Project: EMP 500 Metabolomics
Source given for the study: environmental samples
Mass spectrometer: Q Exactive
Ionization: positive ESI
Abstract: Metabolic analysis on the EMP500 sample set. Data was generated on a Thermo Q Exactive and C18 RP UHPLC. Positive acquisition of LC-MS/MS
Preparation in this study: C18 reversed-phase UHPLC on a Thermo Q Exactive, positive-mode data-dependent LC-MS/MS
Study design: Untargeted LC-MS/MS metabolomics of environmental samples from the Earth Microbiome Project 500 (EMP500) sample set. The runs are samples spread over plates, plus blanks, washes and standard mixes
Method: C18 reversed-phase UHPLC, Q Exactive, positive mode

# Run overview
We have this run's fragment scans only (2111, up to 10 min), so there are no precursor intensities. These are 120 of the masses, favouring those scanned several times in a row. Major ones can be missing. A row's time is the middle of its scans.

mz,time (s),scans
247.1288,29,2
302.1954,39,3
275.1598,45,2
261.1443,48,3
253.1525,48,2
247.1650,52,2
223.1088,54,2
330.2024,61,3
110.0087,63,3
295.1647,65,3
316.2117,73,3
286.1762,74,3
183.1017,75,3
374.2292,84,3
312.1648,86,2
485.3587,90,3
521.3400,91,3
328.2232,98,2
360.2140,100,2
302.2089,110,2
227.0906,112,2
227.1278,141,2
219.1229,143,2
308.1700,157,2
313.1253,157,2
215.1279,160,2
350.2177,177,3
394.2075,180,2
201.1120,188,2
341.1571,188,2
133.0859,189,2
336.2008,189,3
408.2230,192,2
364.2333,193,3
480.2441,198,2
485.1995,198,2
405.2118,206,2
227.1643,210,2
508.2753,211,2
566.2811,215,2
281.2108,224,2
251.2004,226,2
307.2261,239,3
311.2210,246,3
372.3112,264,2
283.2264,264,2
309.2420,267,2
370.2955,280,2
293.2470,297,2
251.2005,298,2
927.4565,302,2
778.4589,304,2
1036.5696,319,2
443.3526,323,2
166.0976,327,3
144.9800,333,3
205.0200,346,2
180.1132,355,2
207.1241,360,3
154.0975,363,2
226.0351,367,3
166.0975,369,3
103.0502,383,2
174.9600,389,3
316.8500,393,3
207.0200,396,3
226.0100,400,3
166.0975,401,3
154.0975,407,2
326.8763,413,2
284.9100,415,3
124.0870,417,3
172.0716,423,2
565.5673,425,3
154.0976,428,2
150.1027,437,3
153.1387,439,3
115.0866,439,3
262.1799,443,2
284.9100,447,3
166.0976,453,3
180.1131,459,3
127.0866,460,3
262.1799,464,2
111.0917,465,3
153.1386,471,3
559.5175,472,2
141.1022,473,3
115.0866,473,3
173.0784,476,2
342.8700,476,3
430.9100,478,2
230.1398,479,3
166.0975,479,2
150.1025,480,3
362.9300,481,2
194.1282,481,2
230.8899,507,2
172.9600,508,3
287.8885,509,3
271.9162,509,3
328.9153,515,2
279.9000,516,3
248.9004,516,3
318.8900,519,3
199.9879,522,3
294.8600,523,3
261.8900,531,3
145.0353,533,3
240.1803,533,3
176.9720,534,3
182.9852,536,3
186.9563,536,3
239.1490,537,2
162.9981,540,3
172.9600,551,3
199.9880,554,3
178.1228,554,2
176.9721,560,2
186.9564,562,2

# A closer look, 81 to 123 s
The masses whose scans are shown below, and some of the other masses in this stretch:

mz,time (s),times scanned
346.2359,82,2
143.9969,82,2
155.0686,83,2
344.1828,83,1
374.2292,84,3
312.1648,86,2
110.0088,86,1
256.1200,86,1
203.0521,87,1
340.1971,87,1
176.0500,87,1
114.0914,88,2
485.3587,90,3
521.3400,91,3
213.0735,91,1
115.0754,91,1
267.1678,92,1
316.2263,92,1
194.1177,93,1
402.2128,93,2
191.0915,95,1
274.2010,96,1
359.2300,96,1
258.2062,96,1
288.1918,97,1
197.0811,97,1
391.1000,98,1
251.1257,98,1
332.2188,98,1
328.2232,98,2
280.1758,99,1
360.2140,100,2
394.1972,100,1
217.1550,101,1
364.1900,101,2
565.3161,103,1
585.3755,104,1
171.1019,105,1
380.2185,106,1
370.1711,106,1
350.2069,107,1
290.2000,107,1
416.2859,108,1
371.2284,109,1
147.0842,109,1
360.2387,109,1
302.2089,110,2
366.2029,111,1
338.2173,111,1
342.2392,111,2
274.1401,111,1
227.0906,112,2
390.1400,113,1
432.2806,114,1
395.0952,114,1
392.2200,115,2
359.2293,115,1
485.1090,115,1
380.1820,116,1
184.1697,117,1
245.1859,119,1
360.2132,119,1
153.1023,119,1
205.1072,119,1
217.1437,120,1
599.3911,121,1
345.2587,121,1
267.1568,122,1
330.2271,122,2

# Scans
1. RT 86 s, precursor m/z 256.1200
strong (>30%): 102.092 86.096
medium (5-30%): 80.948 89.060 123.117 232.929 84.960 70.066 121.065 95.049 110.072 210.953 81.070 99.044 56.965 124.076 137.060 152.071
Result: Small ions: 152.071 C8H10NO2+, 123.117 C9H15+, 89.060 C4H9O2+, 86.096 C5H12N+, 81.070 C6H9+, 70.066 C4H8N+. Commonly read as 89.060 (polyethylene glycol unit), 86.096 (leucine or isoleucine immonium), 70.066 (proline immonium), though other structures fit. Candidate ion formulas, none certain: C9H22NO5S+, score 0.11. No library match.

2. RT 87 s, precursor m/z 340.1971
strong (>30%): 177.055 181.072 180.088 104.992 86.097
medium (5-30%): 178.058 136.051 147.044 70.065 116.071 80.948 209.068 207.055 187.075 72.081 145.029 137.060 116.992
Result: Small ions: 116.071 C5H10NO2+, 86.097 C5H12N+, 72.081 C4H10N+, 70.065 C4H8N+. Commonly read as 86.097 (leucine or isoleucine immonium), though other structures fit. Formula: undetermined. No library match.

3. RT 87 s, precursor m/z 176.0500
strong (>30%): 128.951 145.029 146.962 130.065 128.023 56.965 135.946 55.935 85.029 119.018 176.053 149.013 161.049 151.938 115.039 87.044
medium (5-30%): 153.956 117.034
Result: Likely iron adduct ion: FeC6H16O2+.

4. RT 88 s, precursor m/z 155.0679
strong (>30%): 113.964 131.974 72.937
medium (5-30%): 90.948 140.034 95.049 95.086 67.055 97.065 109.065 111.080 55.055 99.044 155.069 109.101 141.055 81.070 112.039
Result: Tentative composition C6H12NaO3+. Another ion of the same compound would help confirm this. Much of the strong signal is not assigned to this ion.

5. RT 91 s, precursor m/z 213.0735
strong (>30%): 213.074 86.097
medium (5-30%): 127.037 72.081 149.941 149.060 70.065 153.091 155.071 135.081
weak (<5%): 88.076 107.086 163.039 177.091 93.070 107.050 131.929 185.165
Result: Small ions: 70.065 C4H8N+. Commonly read as 70.065 (proline immonium), though other structures fit. Formula: undetermined. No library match.

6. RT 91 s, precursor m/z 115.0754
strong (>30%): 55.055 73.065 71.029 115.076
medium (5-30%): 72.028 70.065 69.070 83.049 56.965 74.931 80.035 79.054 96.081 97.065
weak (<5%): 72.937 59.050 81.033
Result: Mass differences fit CH4O to 83.049, C2H2O to 73.065, CH2O2 to 69.070, C2H4O2 to 55.055. Small ions: 70.065 C4H8N+, 69.070 C5H9+, 55.055 C4H7+. Commonly read as 70.065 (proline immonium), though other structures fit. Formula: undetermined. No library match.

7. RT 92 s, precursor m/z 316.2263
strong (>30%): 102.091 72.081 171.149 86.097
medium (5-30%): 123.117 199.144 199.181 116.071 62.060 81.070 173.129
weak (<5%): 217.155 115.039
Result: Small ions: 123.117 C9H15+, 116.071 C5H10NO2+, 86.097 C5H12N+, 81.070 C6H9+, 72.081 C4H10N+, 62.060 C2H8NO+. Commonly read as 86.097 (leucine or isoleucine immonium), though other structures fit. Formula: undetermined. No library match.

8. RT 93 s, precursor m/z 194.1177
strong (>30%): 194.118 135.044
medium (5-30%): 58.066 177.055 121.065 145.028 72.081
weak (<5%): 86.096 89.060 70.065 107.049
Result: Ion C11H16NO2+, likely [M]+ of C11H16NO2; structure open.
Annotated peaks:
  194.118 C11H16NO2+ precursor
  135.044 C8H7O2+ (C3H9N lost)
  121.065 C8H9O+ (C3H7NO lost)
  107.049 C7H7O+ (C4H9NO lost)
  86.096 C5H12N+ (C6H4O2 lost)
  72.081 C4H10N+ (C7H6O2 lost)
  70.065 C4H8N+ (C7H8O2 lost)
  58.066 C3H8N+ (C8H8O2 lost)
Candidates for C11H16NO2 [M]+, with the chance of each:
  (4-carboxyphenyl)methyl-trimethylazanium, C[N+](C)(C)Cc1ccc(C(=O)O)cc1, p=0.56
  (3-carboxyphenyl)methyl-trimethylazanium, C[N+](C)(C)Cc1cccc(C(=O)O)c1, p=0.06
  something else, p=0.38

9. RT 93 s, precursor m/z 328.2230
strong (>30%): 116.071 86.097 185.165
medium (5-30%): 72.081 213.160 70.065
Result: Ion C16H30N3O4+, likely [M+H]+ of C16H29N3O4; structure open. Class: Carboxylic acids and derivatives.
Annotated peaks:
  213.160 C11H21N2O2+ (C5H9NO2 lost)
  185.165 C10H21N2O+ (C6H9NO3 lost)
  116.071 C5H10NO2+
  86.097 C5H12N+
  72.081 C4H10N+
  70.065 C4H8N+
Candidates for C16H29N3O4 [M+H]+, with the chance of each:
  Ile-Val-Pro, CCC(C)C(N)C(=O)NC(C(=O)N1CCCC1C(=O)O)C(C)C, p=0.10
  Val-Ile-Pro, CCC(C)C(NC(=O)C(N)C(C)C)C(=O)N1CCCC1C(=O)O, p=0.08
  Leu-Val-Pro, CC(C)CC(N)C(=O)NC(C(=O)N1CCCC1C(=O)O)C(C)C, p=0.06
  Val-Leu-Pro, CC(C)CC(NC(=O)C(N)C(C)C)C(=O)N1CCCC1C(=O)O, p=0.04
  something else, p=0.72

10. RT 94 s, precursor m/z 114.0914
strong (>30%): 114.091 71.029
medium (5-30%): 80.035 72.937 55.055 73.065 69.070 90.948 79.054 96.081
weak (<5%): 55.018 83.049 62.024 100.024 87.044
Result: Composition C6H12NO+; not identified further.

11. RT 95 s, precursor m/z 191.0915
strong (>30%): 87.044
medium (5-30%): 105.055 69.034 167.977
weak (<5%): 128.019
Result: Ion C8H15O5+, likely [M+H]+ of C8H14O5; structure open.
Annotated peaks:
  105.055 C4H9O3+ (C4H6O2 lost)
  87.044 C4H7O2+ (C4H8O3 lost)
  69.034 C4H5O+ (C4H10O4 lost)
Candidates for C8H14O5 [M+H]+, with the chance of each:
  CC(O)CC(=O)OC(C)CC(=O)O, p=0.19
  something else, p=0.81

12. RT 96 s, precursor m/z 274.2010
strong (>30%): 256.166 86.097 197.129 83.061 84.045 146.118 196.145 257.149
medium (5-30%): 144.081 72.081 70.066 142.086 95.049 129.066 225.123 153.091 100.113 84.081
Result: Tentative composition C14H28NO4+. A better scan would help confirm this.
Annotated peaks:
  146.118 C7H16NO2+ (C7H12O2 lost)
  144.081 C10H10N+
  142.086 C7H12NO2+ (C7H16O2 lost)
  100.113 C6H14N+ (C8H14O4 lost)
  95.049 C6H7O+
  86.097 C5H12N+ (C9H16O4 lost)
  84.081 C5H10N+ (C9H18O4 lost)
  84.045 C4H6NO+ (C10H22O3 lost)
  72.081 C4H10N+
  70.066 C4H8N+

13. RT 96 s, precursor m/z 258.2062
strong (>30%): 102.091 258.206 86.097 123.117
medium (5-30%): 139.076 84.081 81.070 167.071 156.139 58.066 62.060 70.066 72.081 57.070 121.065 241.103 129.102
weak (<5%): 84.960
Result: Ion C14H28NO3+, likely [M+H]+ of C14H27NO3; structure open.
Annotated peaks:
  258.206 C14H28NO3+ precursor
  156.139 C9H18NO+ (C5H10O2 lost)
  139.076 C8H11O2+
  123.117 C9H15+ (C5H13NO3 lost)
  121.065 C8H9O+
  102.091 C5H12NO+ (C9H16O2 lost)
  86.097 C5H12N+ (C9H16O3 lost)
  84.081 C5H10N+ (C9H18O3 lost)
  81.070 C6H9+ (C8H19NO3 lost)
  72.081 C4H10N+ (C10H18O3 lost)
  70.066 C4H8N+ (C10H20O3 lost)
  62.060 C2H8NO+ (C12H20O2 lost)
  58.066 C3H8N+
  57.070 C4H9+

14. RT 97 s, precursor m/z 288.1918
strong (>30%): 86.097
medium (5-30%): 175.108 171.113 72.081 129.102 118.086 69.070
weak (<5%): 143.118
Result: Tentatively Ile-Gly-Val, CCC(C)C(N)C(=O)NCC(=O)NC(C(=O)O)C(C)C or a related isomer (C13H25N3O4, [M+H]+). Class: Polypeptides.
Annotated peaks:
  175.108 C7H15N2O3+ (C6H11NO lost)
  171.113 C8H15N2O2+ (C5H11NO2 lost)
  143.118 C7H15N2O+ (C6H11NO3 lost)
  129.102 C6H13N2O+ (C7H13NO3 lost)
  118.086 C5H12NO2+ (C8H14N2O2 lost)
  86.097 C5H12N+
  72.081 C4H10N+
  69.070 C5H9+

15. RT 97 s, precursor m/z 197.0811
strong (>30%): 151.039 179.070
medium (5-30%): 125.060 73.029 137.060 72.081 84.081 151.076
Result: [M+H]+ of C10H12O4; best candidate, uncertain: beta-Hydroxypropiovanillone, COc1cc(C(=O)CCO)ccc1O. Class: Organooxygen compounds.
Annotated peaks:
  179.070 C10H11O3+ (H2O lost)
  151.076 C9H11O2+ (CH2O2 lost)
  151.039 C8H7O3+ (C2H6O lost)
  137.060 C8H9O2+ (C2H4O2 lost)
  125.060 C7H9O2+ (C3H4O2 lost)
  73.029 C3H5O2+ (C7H8O2 lost)
Candidates for C10H12O4 [M+H]+, with the chance of each:
  beta-Hydroxypropiovanillone, COc1cc(C(=O)CCO)ccc1O, p=0.56
  3-hydroxy-1-(3-hydroxy-4-methoxyphenyl)propan-1-one, COc1ccc(C(=O)CCO)cc1O, p=0.03
  something else, p=0.41

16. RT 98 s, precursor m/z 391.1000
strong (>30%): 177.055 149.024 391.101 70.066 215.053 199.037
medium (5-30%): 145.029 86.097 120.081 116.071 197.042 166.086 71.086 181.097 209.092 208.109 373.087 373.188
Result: Small ions: 120.081 C8H10N+, 116.071 C5H10NO2+, 86.097 C5H12N+, 71.086 C5H11+, 70.066 C4H8N+. Commonly read as 120.081 (phenylalanine immonium), 86.097 (leucine or isoleucine immonium), 70.066 (proline immonium), though other structures fit. Formula: undetermined. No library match.

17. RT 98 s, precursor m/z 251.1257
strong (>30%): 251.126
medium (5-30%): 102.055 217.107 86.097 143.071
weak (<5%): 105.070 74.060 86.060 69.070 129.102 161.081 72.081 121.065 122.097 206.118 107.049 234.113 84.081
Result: Small ions: 143.071 C7H11O3+, 122.097 C8H12N+, 102.055 C4H8NO2+, 86.097 C5H12N+, 86.060 C4H8NO+, 84.081 C5H10N+, 74.060 C3H8NO+, 72.081 C4H10N+, 69.070 C5H9+. Commonly read as 86.097 (leucine or isoleucine immonium), though other structures fit. Formula: undetermined. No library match.

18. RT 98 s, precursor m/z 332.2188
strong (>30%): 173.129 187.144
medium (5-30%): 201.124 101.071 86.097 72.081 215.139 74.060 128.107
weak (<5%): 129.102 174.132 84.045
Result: Ion C15H30N3O5+, likely [M+H]+ of C15H29N3O5; structure open.
Annotated peaks:
  215.139 C10H19N2O3+ (C5H11NO2 lost)
  201.124 C9H17N2O3+ (C6H13NO2 lost)
  187.144 C9H19N2O2+ (C6H11NO3 lost)
  173.129 C8H17N2O2+ (C7H13NO3 lost)
  129.102 C6H13N2O+
  128.107 C7H14NO+
  101.071 C4H9N2O+
  86.097 C5H12N+
  84.045 C4H6NO+
  74.060 C3H8NO+
  72.081 C4H10N+
Candidates for C15H29N3O5 [M+H]+, with the chance of each:
  Thr-Val-Leu, CC(C)CC(NC(=O)C(NC(=O)C(N)C(C)O)C(C)C)C(=O)O, p=0.20
  Thr-Val-Ile, CCC(C)C(NC(=O)C(NC(=O)C(N)C(C)O)C(C)C)C(=O)O, p=0.14
  something else, p=0.66

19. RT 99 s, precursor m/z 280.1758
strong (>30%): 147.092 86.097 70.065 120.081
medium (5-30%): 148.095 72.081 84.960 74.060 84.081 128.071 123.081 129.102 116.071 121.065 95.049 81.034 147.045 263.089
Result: Tentative composition C12H26NO6+. Another ion of the same compound would help confirm this.
Annotated peaks:
  147.045 C9H7O2+
  128.071 C6H10NO2+
  123.081 C8H11O+
  121.065 C8H9O+
  120.081 C8H10N+
  116.071 C5H10NO2+ (C7H16O4 lost)
  95.049 C6H7O+
  86.097 C5H12N+ (C7H14O6 lost)
  84.081 C5H10N+ (C7H16O6 lost)
  81.034 C5H5O+
  74.060 C3H8NO+
  72.081 C4H10N+
  70.065 C4H8N+

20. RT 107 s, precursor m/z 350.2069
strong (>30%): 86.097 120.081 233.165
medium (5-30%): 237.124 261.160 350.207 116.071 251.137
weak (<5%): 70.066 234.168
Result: Tentatively Phe-Ile-Ala, CCC(C)C(NC(=O)C(N)Cc1ccccc1)C(=O)NC(C)C(=O)O or a related isomer (C18H27N3O4, [M+H]+).
Annotated peaks:
  350.207 C18H28N3O4+ precursor
  261.160 C15H21N2O2+ (C3H7NO2 lost)
  237.124 C12H17N2O3+ (C6H11NO lost)
  233.165 C14H21N2O+ (C4H7NO3 lost)
  120.081 C8H10N+
  116.071 C5H10NO2+
  86.097 C5H12N+
  70.066 C4H8N+
Candidates for C18H27N3O4 [M+H]+, with the chance of each:
  Phe-Ile-Ala, CCC(C)C(NC(=O)C(N)Cc1ccccc1)C(=O)NC(C)C(=O)O, p=0.07
  Leu-Phe-Ala, CC(C)CC(N)C(=O)NC(Cc1ccccc1)C(=O)NC(C)C(=O)O, p=0.06
  Ile-Phe-Ala, CCC(C)C(N)C(=O)NC(Cc1ccccc1)C(=O)NC(C)C(=O)O, p=0.04
  Phe-Ala-Ile, CCC(C)C(NC(=O)C(C)NC(=O)C(N)Cc1ccccc1)C(=O)O, p=0.03
  something else, p=0.80

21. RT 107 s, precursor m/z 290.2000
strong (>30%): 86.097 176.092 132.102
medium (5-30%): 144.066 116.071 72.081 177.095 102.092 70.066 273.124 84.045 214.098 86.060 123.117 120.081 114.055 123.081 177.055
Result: Small ions: 123.117 C9H15+, 86.097 C5H12N+, 86.060 C4H8NO+, 84.045 C4H6NO+, 72.081 C4H10N+, 70.066 C4H8N+. Commonly read as 86.097 (leucine or isoleucine immonium), though other structures fit. Formula: undetermined. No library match.

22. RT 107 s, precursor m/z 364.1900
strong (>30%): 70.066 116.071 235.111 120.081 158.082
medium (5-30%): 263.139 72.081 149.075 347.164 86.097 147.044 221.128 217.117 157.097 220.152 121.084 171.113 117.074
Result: Tentative composition C15H30N3O5S+.
Annotated peaks:
  347.164 C15H27N2O5S+ (NH3 lost)
  263.139 C14H19N2O3+
  235.111 C9H19N2O3S+ (C6H11NO2 lost)
  221.128 C12H17N2O2+
  217.117 C9H17N2O4+ (C6H13NOS lost)
  171.113 C8H15N2O2+ (C7H15NO3S lost)
  158.082 C7H12NO3+
  157.097 C7H13N2O2+
  149.075 C5H13N2OS+
  147.044 C9H7O2+
  120.081 C8H10N+
  116.071 C5H10NO2+
  86.097 C5H12N+
  72.081 C4H10N+
  70.066 C4H8N+

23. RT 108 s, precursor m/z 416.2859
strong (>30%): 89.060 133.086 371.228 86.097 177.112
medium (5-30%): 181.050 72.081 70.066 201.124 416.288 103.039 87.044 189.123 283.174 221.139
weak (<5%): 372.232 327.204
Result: Tentative composition C18H42NO9+. Class: Organooxygen compounds.
Annotated peaks:
  416.288 C18H42NO9+ precursor
  371.228 C16H35O9+ (C2H7N lost)
  283.174 C12H27O7+ (C6H15NO2 lost)
  221.139 C10H21O5+
  181.050 C9H9O4+
  177.112 C8H17O4+
  133.086 C6H13O3+
  103.039 C4H7O3+
  89.060 C4H9O2+
  87.044 C4H7O2+

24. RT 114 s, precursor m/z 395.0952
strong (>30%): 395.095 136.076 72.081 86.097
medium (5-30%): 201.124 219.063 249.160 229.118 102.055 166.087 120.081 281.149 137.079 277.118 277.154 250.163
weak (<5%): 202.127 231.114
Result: Mass differences fit C6H8O6 to 219.063. Small ions: 120.081 C8H10N+, 102.055 C4H8NO2+, 86.097 C5H12N+, 72.081 C4H10N+. Commonly read as 120.081 (phenylalanine immonium), 86.097 (leucine or isoleucine immonium), though other structures fit. Formula: undetermined. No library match.

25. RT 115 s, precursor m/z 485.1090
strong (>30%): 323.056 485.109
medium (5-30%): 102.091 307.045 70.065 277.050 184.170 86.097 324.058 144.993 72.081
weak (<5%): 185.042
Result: Mass differences fit C6H10O5 to 323.056. Small ions: 86.097 C5H12N+, 72.081 C4H10N+, 70.065 C4H8N+. Formula: undetermined. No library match.

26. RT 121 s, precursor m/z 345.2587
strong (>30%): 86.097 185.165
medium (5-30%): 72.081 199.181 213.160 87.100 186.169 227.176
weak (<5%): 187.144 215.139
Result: Small ions: 86.097 C5H12N+, 72.081 C4H10N+. Commonly read as 86.097 (leucine or isoleucine immonium), though other structures fit. Formula: undetermined. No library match.

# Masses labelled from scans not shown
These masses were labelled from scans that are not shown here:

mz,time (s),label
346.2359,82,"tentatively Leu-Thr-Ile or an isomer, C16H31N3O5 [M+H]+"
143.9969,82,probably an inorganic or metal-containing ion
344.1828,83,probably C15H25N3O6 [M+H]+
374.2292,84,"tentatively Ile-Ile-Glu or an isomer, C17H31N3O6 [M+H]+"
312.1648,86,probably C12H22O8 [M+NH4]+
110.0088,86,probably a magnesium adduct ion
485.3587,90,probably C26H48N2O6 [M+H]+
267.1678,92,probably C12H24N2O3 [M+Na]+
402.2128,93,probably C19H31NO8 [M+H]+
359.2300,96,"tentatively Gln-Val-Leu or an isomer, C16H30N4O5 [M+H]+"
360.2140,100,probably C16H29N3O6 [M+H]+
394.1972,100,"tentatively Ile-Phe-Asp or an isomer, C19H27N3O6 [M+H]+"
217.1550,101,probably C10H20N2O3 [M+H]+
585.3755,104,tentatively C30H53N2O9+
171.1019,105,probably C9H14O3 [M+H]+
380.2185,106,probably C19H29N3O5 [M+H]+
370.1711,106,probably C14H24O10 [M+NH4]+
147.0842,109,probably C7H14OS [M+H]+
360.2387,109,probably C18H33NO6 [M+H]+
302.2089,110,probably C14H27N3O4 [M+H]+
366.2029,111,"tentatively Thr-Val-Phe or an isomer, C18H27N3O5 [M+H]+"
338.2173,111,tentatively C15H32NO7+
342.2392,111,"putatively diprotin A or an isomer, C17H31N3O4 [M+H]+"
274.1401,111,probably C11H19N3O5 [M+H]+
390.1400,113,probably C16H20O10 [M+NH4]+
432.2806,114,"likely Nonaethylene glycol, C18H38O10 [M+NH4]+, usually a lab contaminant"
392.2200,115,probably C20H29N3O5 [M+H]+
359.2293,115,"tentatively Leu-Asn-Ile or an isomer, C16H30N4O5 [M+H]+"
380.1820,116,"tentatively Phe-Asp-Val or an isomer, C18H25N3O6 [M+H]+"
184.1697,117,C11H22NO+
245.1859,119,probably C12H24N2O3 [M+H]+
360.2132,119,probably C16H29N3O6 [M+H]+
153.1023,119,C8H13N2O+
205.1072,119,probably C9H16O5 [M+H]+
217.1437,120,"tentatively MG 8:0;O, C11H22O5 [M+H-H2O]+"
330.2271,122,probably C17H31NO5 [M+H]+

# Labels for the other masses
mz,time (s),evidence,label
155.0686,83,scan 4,tentatively C6H12NaO3+ (the spectrum may be mixed)
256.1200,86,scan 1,not assigned
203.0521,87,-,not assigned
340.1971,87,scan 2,not assigned
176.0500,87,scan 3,probably an iron adduct ion
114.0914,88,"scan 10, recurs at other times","probably C6H12NO+ (perhaps background, or a peak's tail)"
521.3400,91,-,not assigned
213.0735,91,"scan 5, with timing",probably [M+Na]+ of the molecule that gives 191.0915 (C8H14O5)
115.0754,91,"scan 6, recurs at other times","not assigned (perhaps background, or a peak's tail)"
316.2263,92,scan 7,not assigned
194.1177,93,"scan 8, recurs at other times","probably C11H16NO2 [M]+ (perhaps background, or a peak's tail)"
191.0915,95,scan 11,probably C8H14O5 [M+H]+
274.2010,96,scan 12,tentatively C14H28NO4+
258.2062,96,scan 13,probably C14H27NO3 [M+H]+
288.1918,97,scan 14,"tentatively Ile-Gly-Val or an isomer, C13H25N3O4 [M+H]+"
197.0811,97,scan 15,"tentatively beta-Hydroxypropiovanillone, C10H12O4 [M+H]+"
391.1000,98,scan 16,not assigned
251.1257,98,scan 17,not assigned
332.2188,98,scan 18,probably C15H29N3O5 [M+H]+
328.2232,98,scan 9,probably C16H29N3O4 [M+H]+
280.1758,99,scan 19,tentatively C12H26NO6+
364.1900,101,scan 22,tentatively C15H30N3O5S+
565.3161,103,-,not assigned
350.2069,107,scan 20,"tentatively Phe-Ile-Ala or an isomer, C18H27N3O4 [M+H]+"
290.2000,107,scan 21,not assigned
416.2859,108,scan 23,tentatively C18H42NO9+
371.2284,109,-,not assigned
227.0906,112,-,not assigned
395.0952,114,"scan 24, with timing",probably [M+Na]+ of the molecule that gives 390.1400 (C16H20O10)
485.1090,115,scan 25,not assigned
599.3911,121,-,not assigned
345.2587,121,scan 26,not assigned
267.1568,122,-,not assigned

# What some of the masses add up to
- At 95 s, 2 masses probably come from one molecule, C8H14O5: 191.0915 [M+H]+ and 213.0735 [M+Na]+.
- At 113 s, 2 masses probably come from one molecule, C16H20O10: 390.1400 [M+NH4]+ and 395.0952 [M+Na]+.